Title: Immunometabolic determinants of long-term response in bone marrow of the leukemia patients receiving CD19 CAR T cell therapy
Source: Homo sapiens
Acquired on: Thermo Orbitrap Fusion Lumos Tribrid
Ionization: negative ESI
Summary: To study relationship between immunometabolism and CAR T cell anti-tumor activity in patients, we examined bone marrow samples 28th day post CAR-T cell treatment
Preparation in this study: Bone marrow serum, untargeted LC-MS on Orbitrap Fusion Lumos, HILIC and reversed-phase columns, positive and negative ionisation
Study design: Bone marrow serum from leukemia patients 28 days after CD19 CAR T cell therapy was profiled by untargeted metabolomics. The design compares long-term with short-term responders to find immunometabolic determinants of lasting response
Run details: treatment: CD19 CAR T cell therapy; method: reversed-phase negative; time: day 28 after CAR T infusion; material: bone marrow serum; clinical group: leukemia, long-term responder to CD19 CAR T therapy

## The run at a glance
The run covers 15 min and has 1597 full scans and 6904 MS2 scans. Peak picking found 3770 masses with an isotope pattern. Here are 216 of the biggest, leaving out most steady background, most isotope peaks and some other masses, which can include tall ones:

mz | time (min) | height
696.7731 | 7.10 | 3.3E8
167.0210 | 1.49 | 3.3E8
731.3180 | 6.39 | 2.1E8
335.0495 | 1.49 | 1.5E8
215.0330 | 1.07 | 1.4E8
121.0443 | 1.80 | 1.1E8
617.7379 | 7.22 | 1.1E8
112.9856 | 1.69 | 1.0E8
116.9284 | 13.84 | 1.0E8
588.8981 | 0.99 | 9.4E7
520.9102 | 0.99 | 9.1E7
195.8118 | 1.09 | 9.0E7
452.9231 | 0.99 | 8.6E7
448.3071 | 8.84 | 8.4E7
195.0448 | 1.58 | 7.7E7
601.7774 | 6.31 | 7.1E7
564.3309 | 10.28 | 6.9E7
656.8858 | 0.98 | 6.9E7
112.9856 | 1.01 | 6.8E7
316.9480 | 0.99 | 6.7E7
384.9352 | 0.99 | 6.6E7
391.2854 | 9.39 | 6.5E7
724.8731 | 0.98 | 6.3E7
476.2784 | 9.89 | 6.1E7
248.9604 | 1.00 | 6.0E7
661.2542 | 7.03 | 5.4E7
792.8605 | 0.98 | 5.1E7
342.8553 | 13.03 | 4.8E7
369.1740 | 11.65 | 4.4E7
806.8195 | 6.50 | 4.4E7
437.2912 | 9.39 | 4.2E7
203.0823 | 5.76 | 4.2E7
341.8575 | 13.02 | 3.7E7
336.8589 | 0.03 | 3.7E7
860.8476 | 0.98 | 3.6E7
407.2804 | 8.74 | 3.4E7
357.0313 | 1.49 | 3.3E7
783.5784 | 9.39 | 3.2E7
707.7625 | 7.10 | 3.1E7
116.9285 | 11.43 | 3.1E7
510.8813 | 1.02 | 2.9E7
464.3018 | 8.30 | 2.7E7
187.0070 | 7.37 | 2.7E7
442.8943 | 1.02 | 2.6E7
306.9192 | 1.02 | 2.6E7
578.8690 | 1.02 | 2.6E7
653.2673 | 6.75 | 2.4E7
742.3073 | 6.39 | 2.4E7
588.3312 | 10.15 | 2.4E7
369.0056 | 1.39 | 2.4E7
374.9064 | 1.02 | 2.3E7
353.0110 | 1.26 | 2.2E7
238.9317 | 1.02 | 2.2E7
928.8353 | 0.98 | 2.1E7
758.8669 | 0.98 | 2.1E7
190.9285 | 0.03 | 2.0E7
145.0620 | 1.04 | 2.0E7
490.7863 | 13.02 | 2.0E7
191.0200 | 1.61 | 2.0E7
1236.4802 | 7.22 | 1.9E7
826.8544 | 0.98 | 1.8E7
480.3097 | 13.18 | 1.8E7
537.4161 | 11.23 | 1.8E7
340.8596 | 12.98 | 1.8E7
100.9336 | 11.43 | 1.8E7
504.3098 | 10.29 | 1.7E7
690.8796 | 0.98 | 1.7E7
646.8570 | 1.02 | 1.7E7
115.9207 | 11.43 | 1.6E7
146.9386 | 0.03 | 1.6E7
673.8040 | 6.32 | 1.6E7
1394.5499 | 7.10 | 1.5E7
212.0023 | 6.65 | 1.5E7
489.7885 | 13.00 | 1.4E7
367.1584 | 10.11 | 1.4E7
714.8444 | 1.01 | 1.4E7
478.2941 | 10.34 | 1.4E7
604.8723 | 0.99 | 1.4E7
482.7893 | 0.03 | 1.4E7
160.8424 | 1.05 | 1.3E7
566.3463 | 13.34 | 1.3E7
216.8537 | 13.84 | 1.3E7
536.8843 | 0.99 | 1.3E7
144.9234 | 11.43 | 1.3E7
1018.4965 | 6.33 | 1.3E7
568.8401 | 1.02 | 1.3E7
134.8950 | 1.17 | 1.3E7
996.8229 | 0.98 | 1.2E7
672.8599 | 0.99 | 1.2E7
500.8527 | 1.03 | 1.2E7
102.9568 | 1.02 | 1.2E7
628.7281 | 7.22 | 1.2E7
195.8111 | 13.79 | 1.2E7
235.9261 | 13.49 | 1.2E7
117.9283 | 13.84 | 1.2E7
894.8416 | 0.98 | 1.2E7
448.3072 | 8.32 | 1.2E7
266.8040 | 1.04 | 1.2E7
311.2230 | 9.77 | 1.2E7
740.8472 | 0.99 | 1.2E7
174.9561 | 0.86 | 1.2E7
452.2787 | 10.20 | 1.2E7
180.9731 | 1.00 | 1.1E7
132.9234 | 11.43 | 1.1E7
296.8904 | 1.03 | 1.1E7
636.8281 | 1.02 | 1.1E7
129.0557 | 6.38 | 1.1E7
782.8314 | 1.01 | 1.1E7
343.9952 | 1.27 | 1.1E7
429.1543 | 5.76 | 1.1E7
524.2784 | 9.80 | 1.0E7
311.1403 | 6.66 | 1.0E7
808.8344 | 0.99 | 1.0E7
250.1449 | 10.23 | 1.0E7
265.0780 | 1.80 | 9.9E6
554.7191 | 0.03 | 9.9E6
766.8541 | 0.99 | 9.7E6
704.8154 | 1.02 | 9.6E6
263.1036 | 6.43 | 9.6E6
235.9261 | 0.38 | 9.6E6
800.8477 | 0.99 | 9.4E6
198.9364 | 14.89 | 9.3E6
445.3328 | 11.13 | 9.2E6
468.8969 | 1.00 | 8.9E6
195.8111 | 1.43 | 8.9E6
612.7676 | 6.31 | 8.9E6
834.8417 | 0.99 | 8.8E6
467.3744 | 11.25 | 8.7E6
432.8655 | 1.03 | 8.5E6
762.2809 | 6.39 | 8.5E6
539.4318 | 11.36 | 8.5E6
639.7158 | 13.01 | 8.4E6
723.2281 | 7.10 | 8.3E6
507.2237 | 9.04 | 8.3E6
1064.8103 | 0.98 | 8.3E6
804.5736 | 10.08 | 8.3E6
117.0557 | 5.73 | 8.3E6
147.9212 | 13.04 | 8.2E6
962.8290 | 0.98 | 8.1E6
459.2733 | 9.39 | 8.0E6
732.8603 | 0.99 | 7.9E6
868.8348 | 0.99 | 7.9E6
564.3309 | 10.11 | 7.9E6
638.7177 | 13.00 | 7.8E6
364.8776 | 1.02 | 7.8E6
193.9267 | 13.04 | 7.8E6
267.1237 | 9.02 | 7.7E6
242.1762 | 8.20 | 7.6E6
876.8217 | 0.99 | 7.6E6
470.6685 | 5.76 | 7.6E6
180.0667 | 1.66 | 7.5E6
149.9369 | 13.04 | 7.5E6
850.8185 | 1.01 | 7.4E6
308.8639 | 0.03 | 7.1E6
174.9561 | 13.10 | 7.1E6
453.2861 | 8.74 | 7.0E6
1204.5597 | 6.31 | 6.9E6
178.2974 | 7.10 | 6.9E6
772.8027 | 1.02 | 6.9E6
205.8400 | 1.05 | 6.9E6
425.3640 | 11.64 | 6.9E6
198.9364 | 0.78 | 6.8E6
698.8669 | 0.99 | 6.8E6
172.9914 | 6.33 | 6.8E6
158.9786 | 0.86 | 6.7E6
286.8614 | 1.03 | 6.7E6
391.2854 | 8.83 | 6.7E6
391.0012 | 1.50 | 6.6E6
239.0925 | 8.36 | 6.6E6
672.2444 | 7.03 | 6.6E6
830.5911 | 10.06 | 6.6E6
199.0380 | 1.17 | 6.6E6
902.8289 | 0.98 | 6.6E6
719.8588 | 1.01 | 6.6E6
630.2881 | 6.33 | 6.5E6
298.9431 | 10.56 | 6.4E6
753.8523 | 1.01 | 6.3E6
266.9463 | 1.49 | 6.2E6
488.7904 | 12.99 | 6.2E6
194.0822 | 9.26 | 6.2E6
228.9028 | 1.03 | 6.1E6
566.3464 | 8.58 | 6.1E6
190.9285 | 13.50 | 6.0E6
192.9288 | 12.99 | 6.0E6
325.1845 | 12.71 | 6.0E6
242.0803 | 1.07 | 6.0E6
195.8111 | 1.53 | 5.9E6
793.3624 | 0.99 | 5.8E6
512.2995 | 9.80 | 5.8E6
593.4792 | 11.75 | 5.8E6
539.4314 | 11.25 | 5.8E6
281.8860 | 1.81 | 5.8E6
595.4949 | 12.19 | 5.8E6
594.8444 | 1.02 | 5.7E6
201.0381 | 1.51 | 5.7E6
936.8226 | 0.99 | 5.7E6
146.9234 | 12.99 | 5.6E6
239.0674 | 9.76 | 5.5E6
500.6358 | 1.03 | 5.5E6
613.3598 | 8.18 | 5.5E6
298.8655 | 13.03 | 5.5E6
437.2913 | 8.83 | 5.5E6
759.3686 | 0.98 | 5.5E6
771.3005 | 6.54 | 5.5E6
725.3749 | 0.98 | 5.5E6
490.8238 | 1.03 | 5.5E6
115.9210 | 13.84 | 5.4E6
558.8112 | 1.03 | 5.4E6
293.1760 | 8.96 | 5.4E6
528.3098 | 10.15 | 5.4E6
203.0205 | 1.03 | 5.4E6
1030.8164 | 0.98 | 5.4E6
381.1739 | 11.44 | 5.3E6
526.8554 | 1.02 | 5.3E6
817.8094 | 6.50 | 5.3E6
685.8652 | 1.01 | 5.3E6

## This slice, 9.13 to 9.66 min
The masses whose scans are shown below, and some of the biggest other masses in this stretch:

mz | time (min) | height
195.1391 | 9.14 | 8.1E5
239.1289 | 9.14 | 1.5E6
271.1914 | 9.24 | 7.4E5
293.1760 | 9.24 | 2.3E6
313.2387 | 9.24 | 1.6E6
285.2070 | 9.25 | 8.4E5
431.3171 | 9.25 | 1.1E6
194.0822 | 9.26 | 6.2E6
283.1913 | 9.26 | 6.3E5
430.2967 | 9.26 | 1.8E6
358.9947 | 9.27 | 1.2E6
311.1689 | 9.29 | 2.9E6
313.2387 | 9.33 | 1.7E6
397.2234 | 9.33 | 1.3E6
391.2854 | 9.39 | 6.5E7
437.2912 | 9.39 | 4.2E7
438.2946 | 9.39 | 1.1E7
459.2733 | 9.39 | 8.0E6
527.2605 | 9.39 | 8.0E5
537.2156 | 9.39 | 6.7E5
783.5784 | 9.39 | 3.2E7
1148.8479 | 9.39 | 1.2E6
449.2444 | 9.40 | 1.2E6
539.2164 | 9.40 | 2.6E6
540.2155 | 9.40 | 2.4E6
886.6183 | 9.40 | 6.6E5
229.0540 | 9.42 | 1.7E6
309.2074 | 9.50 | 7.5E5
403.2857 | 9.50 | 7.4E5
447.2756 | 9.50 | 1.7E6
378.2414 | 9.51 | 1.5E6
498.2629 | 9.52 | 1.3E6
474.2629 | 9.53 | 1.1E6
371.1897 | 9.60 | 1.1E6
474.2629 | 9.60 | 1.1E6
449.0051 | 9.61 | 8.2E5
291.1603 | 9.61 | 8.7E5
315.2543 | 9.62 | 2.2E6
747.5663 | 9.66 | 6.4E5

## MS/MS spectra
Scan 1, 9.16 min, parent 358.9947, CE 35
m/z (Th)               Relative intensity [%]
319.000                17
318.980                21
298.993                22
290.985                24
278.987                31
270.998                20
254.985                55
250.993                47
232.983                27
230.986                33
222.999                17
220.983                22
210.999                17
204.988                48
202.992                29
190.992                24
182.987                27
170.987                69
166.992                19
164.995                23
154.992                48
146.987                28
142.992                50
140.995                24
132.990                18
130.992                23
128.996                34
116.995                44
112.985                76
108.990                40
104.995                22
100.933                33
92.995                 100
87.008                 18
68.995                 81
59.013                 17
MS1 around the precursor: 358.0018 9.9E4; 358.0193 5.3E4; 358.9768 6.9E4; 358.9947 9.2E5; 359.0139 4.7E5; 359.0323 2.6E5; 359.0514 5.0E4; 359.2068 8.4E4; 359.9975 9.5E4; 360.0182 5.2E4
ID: Reads as metal adduct ion. The spectrum may be mixed.

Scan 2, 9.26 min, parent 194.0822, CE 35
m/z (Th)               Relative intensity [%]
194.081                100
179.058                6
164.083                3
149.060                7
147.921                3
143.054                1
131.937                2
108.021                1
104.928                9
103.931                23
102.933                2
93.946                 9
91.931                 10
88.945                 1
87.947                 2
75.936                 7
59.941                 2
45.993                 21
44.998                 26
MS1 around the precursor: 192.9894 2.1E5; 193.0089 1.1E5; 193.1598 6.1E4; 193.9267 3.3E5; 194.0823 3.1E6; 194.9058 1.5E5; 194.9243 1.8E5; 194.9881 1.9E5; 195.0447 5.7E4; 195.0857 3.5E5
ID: Ion C10H12NO3-, likely [M-H]- of C10H13NO3; structure open.

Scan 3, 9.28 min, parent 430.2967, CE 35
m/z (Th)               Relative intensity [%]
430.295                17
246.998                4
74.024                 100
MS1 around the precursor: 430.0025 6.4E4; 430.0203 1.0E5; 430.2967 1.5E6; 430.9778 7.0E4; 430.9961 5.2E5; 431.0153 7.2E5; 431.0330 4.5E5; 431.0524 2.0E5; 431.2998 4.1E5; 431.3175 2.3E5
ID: Tentative formulas, best first: C26H40NO4- 0.29. The spectrum may be mixed.

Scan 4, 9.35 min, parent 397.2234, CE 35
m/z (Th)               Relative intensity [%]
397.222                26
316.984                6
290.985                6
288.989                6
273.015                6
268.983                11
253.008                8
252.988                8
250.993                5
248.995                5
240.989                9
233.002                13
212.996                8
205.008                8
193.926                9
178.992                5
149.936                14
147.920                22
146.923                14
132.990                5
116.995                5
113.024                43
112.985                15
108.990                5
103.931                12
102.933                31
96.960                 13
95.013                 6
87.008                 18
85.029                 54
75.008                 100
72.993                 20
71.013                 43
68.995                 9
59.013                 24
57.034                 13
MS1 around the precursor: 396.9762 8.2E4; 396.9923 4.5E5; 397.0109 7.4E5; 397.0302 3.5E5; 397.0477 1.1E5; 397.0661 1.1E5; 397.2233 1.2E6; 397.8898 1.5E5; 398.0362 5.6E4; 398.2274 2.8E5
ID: Ion C21H33O7-, likely [M-H]- of C21H34O7; structure open.
Chance of each structure for C21H34O7 [M-H]-: CC1=CC(OC2OC(C(=O)O)C(O)C(O)C2O)C2C(C)CCC(C(C)C)C2C1 (0.16) | CC(C)=CCCC(C)=CCCC(C)=CCOC1OC(C(=O)O)C(O)C(O)C1O (0.08) | other (0.76)
Annotated peaks: 57.034 = C3H5O- | 59.013 = C2H3O2- | 71.013 = C3H3O2- | 72.993 = C2HO3- | 75.008 = C2H3O3- | 85.029 = C4H5O2- | 87.008 = C3H3O3- | 95.013 = C5H3O2- | 113.024 = C5H5O3- | 397.222 = C21H33O7- (precursor)

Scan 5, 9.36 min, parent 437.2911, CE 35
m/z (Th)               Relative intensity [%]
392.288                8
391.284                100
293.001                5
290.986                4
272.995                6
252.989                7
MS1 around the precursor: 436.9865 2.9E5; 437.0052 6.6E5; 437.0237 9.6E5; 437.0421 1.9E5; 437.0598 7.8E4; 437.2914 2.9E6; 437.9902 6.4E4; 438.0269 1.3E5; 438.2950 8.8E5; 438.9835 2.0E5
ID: Ion formula probably C25H41O6-. Another ion of the same compound would help confirm this.
Annotated peaks: 391.284 = C24H39O4- loss of CH2O2

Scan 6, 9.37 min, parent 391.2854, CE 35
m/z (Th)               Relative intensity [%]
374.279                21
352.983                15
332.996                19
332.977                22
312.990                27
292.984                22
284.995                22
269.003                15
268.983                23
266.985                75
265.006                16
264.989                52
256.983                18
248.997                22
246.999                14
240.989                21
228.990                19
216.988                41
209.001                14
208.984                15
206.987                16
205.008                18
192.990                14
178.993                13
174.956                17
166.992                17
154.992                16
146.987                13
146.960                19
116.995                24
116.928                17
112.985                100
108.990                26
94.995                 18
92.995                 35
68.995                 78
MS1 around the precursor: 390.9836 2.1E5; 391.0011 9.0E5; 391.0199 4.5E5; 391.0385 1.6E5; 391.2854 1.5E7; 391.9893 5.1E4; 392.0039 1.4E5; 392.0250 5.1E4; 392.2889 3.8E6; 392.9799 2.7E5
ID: Appears at about the same time as scan 5, and together they fit one molecule, C24H40O4, as [M+HCOO]- there and [M-H]- here. That would make the ion C24H39O4-.

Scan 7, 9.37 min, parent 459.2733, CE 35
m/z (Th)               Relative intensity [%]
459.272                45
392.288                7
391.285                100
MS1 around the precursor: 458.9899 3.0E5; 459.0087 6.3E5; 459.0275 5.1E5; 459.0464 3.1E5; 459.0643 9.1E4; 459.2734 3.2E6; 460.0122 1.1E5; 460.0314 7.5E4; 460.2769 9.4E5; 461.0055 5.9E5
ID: Elutes with scan 5, and together they fit one molecule, C24H40O4, as [M+HCOO]- there and [M-H+HCOONa]- here. So this ion is probably C25H40NaO6-.

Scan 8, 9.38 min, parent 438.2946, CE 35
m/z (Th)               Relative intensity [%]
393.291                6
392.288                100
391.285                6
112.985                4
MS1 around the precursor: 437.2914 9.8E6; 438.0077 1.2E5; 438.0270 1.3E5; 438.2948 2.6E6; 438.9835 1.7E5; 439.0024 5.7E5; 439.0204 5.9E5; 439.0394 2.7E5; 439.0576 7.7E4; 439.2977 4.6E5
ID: Composition C25H41O6-; not identified further. What was isolated is the M+1 isotope of that ion.

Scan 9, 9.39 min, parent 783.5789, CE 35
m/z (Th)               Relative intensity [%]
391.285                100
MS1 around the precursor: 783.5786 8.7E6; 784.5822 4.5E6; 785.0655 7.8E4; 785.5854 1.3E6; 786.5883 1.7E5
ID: Comes out with scan 5, and the two masses fit one molecule, C24H40O4, as [M+HCOO]- there and [2M-H]- here. That would make the ion C48H79O8-.

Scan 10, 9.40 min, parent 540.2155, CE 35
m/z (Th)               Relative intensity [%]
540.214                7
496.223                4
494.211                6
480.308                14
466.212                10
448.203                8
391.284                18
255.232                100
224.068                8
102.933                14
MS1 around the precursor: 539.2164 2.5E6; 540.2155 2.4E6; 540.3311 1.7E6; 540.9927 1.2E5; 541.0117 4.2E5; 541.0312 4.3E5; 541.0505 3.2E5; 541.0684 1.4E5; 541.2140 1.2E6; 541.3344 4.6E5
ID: Tentative formulas, best first: C29H35NO7P- 0.37.

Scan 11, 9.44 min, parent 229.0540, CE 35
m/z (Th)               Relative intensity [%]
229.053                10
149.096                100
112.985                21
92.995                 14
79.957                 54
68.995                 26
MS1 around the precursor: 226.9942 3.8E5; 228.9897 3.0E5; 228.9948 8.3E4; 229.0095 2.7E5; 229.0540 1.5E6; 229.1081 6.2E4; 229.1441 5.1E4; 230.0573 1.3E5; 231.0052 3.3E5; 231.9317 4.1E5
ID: Ion C10H13O4S-, likely [M-H]- of C10H14O4S; structure open. Class: Organic sulfuric acids and derivatives.
Chance of each structure for C10H14O4S [M-H]-: thymol sulfate, Cc1ccc(C(C)C)c(OS(=O)(=O)O)c1 (0.08) | (2-methyl-5-propan-2-ylphenyl) hydrogen sulfate, Cc1ccc(C(C)C)cc1OS(=O)(=O)O (0.04) | other (0.88)
Annotated peaks: 149.096 = C10H13O- loss of SO3 | 229.053 = C10H13O4S- (precursor)

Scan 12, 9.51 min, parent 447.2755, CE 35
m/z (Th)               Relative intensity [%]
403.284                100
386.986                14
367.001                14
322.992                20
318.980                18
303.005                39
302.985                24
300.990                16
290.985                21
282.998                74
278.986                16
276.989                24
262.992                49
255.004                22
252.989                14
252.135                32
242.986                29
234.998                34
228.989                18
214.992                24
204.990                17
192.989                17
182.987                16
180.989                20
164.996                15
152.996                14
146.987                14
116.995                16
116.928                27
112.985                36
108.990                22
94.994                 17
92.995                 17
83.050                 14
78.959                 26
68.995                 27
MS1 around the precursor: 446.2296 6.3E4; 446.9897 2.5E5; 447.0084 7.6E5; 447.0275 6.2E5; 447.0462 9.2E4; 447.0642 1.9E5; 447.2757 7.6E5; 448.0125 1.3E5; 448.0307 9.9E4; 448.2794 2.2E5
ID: Ion formula probably C26H39O6-. This scan alone may not settle the call. Some main peaks are unassigned, so the spectrum may be mixed. The spectrum may be mixed.

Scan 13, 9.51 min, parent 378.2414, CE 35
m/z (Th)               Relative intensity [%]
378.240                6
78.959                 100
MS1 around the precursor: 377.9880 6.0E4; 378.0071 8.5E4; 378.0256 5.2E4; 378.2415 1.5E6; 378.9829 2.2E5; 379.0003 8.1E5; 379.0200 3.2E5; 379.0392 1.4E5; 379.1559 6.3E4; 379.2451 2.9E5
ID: Probably SPBP 18:1;O2, C18H38NO5P, as [M-H]-.
Annotated peaks: 78.959 = O3P- | 378.240 = C18H37NO5P- (precursor)

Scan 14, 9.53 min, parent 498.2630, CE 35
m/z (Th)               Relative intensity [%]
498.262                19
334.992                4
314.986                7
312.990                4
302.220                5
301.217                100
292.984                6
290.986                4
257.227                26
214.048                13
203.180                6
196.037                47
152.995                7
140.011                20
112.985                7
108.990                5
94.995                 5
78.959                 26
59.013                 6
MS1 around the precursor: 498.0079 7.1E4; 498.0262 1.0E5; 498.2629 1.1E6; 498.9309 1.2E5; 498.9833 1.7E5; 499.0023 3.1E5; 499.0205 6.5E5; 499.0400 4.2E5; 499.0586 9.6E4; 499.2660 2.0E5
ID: Lipid: LPE 20:5 (C25H42NO7P, [M-H]-).
Annotated peaks: 59.013 = C2H3O2- | 78.959 = O3P- | 140.011 = C2H7NO4P- | 152.995 = C3H6O5P- | 196.037 = C5H11NO5P- | 203.180 = C15H23- | 214.048 = C5H13NO6P- | 257.227 = C19H29- | 498.262 = C25H41NO7P- (precursor)

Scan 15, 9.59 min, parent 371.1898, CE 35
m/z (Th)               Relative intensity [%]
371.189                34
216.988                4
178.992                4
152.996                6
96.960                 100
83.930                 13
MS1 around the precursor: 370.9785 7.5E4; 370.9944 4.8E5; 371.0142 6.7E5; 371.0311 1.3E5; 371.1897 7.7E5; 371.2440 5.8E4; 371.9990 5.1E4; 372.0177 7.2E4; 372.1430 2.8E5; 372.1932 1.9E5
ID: Tentative formulas, best first: C19H31O5S- 0.18. The spectrum may be mixed.

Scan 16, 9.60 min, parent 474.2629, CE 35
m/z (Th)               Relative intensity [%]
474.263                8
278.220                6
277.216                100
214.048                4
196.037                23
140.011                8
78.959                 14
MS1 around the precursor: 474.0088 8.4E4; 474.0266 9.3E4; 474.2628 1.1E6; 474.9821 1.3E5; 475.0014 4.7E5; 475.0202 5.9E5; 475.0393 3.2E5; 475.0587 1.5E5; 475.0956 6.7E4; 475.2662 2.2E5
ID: LPE 18:3, C23H42NO7P, [M-H]-; lysophosphatidylethanolamine by its class-specific fragments.
Annotated peaks: 78.959 = O3P- | 140.011 = C2H7NO4P- | 196.037 = C5H11NO5P- | 214.048 = C5H13NO6P- | 277.216 = C18H29O2- | 474.263 = C23H41NO7P- (precursor)

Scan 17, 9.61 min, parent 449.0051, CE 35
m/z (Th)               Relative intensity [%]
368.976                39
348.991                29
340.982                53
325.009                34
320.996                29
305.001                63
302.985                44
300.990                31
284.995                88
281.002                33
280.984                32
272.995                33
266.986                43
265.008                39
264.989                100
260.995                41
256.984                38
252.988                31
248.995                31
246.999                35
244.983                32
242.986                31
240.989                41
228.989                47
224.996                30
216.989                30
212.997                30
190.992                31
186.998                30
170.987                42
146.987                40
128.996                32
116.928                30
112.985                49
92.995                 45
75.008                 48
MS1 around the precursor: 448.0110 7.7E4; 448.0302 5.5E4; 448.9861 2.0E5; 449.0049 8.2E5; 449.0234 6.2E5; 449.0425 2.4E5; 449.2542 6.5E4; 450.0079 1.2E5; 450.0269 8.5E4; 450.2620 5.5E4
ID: Unknown. The spectrum may be mixed.

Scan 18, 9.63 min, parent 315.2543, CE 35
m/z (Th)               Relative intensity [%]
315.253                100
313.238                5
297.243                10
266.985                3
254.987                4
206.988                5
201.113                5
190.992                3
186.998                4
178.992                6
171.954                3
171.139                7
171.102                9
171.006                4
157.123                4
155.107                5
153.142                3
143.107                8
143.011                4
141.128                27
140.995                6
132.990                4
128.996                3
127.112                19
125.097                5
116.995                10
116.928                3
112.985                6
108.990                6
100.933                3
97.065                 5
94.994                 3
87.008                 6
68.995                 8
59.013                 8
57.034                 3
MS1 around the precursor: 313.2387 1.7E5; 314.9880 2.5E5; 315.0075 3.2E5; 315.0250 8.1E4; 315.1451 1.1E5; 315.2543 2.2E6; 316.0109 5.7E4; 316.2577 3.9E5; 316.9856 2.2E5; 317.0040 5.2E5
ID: [M-H]- of C18H36O4; probably 9,10-Dihydroxystearic acid, CCCCCCCCC(O)C(O)CCCCCCCC(=O)O or a near isomer.
Chance of each structure for C18H36O4 [M-H]-: 9,10-Dihydroxystearic acid, CCCCCCCCC(O)C(O)CCCCCCCC(=O)O (0.21) | 8,10-dihydroxyoctadecanoic acid, CCCCCCCCC(O)CC(O)CCCCCCC(=O)O (0.04) | other (0.75)
Annotated peaks: 57.034 = C3H5O- | 59.013 = C2H3O2- | 87.008 = C3H3O3- | 97.065 = C6H9O- | 125.097 = C8H13O- | 127.112 = C8H15O- | 141.128 = C9H17O- | 143.107 = C8H15O2- | 155.107 = C9H15O2- | 157.123 = C9H17O2- | 171.102 = C9H15O3- | 171.139 = C10H19O2- | 297.243 = C18H33O3- loss of H2O | 315.253 = C18H35O4- (precursor)

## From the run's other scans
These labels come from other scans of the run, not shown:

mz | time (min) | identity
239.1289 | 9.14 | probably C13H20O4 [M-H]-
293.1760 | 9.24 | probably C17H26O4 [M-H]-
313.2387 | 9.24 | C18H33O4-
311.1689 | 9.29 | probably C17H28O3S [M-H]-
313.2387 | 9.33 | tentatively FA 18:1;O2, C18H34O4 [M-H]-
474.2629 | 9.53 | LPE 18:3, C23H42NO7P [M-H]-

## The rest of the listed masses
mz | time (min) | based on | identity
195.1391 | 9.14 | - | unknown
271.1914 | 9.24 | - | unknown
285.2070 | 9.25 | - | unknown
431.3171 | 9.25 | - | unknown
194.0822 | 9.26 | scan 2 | probably C10H13NO3 [M-H]-
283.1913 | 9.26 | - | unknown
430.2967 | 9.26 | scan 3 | unknown
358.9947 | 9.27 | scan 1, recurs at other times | probably a metal adduct ion (perhaps background, or a peak's tail)
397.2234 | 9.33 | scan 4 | probably C21H34O7 [M-H]-
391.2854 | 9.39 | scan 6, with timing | probably [M-H]- of the molecule that gives 437.2912 (tentatively C24H40O4)
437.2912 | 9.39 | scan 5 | tentatively C25H41O6-, which with 391.2854, 459.2733 and 783.5784 fits [M+HCOO]- of C24H40O4
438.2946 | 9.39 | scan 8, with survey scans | probably an isotope peak of 437.2912
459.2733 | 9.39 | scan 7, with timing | probably [M-H+HCOONa]- of the molecule that gives 437.2912 (tentatively C24H40O4)
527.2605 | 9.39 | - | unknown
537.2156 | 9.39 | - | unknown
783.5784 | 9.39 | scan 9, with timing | probably [2M-H]- of the molecule that gives 437.2912 (tentatively C24H40O4)
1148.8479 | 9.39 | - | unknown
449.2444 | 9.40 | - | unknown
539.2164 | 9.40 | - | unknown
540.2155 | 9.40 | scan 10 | unknown
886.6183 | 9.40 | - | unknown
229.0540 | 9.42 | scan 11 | probably C10H14O4S [M-H]-
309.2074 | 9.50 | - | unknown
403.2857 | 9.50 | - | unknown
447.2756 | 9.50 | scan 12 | tentatively C26H39O6- (the spectrum may be mixed)
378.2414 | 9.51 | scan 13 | likely SPBP 18:1;O2, C18H38NO5P [M-H]-
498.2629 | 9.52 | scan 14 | LPE 20:5, C25H42NO7P [M-H]-
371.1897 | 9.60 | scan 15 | unknown
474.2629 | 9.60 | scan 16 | LPE 18:3, C23H42NO7P [M-H]-
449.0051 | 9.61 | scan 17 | unknown
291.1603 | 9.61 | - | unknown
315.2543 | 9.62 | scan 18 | likely 9,10-Dihydroxystearic acid or an isomer, C18H36O4 [M-H]-
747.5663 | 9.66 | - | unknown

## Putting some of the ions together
- At 9.39 min, 4 masses probably come from one molecule, C24H40O4: 437.2912 [M+HCOO]-, 391.2854 [M-H]-, 459.2733 [M-H+HCOONa]- and 783.5784 [2M-H]-.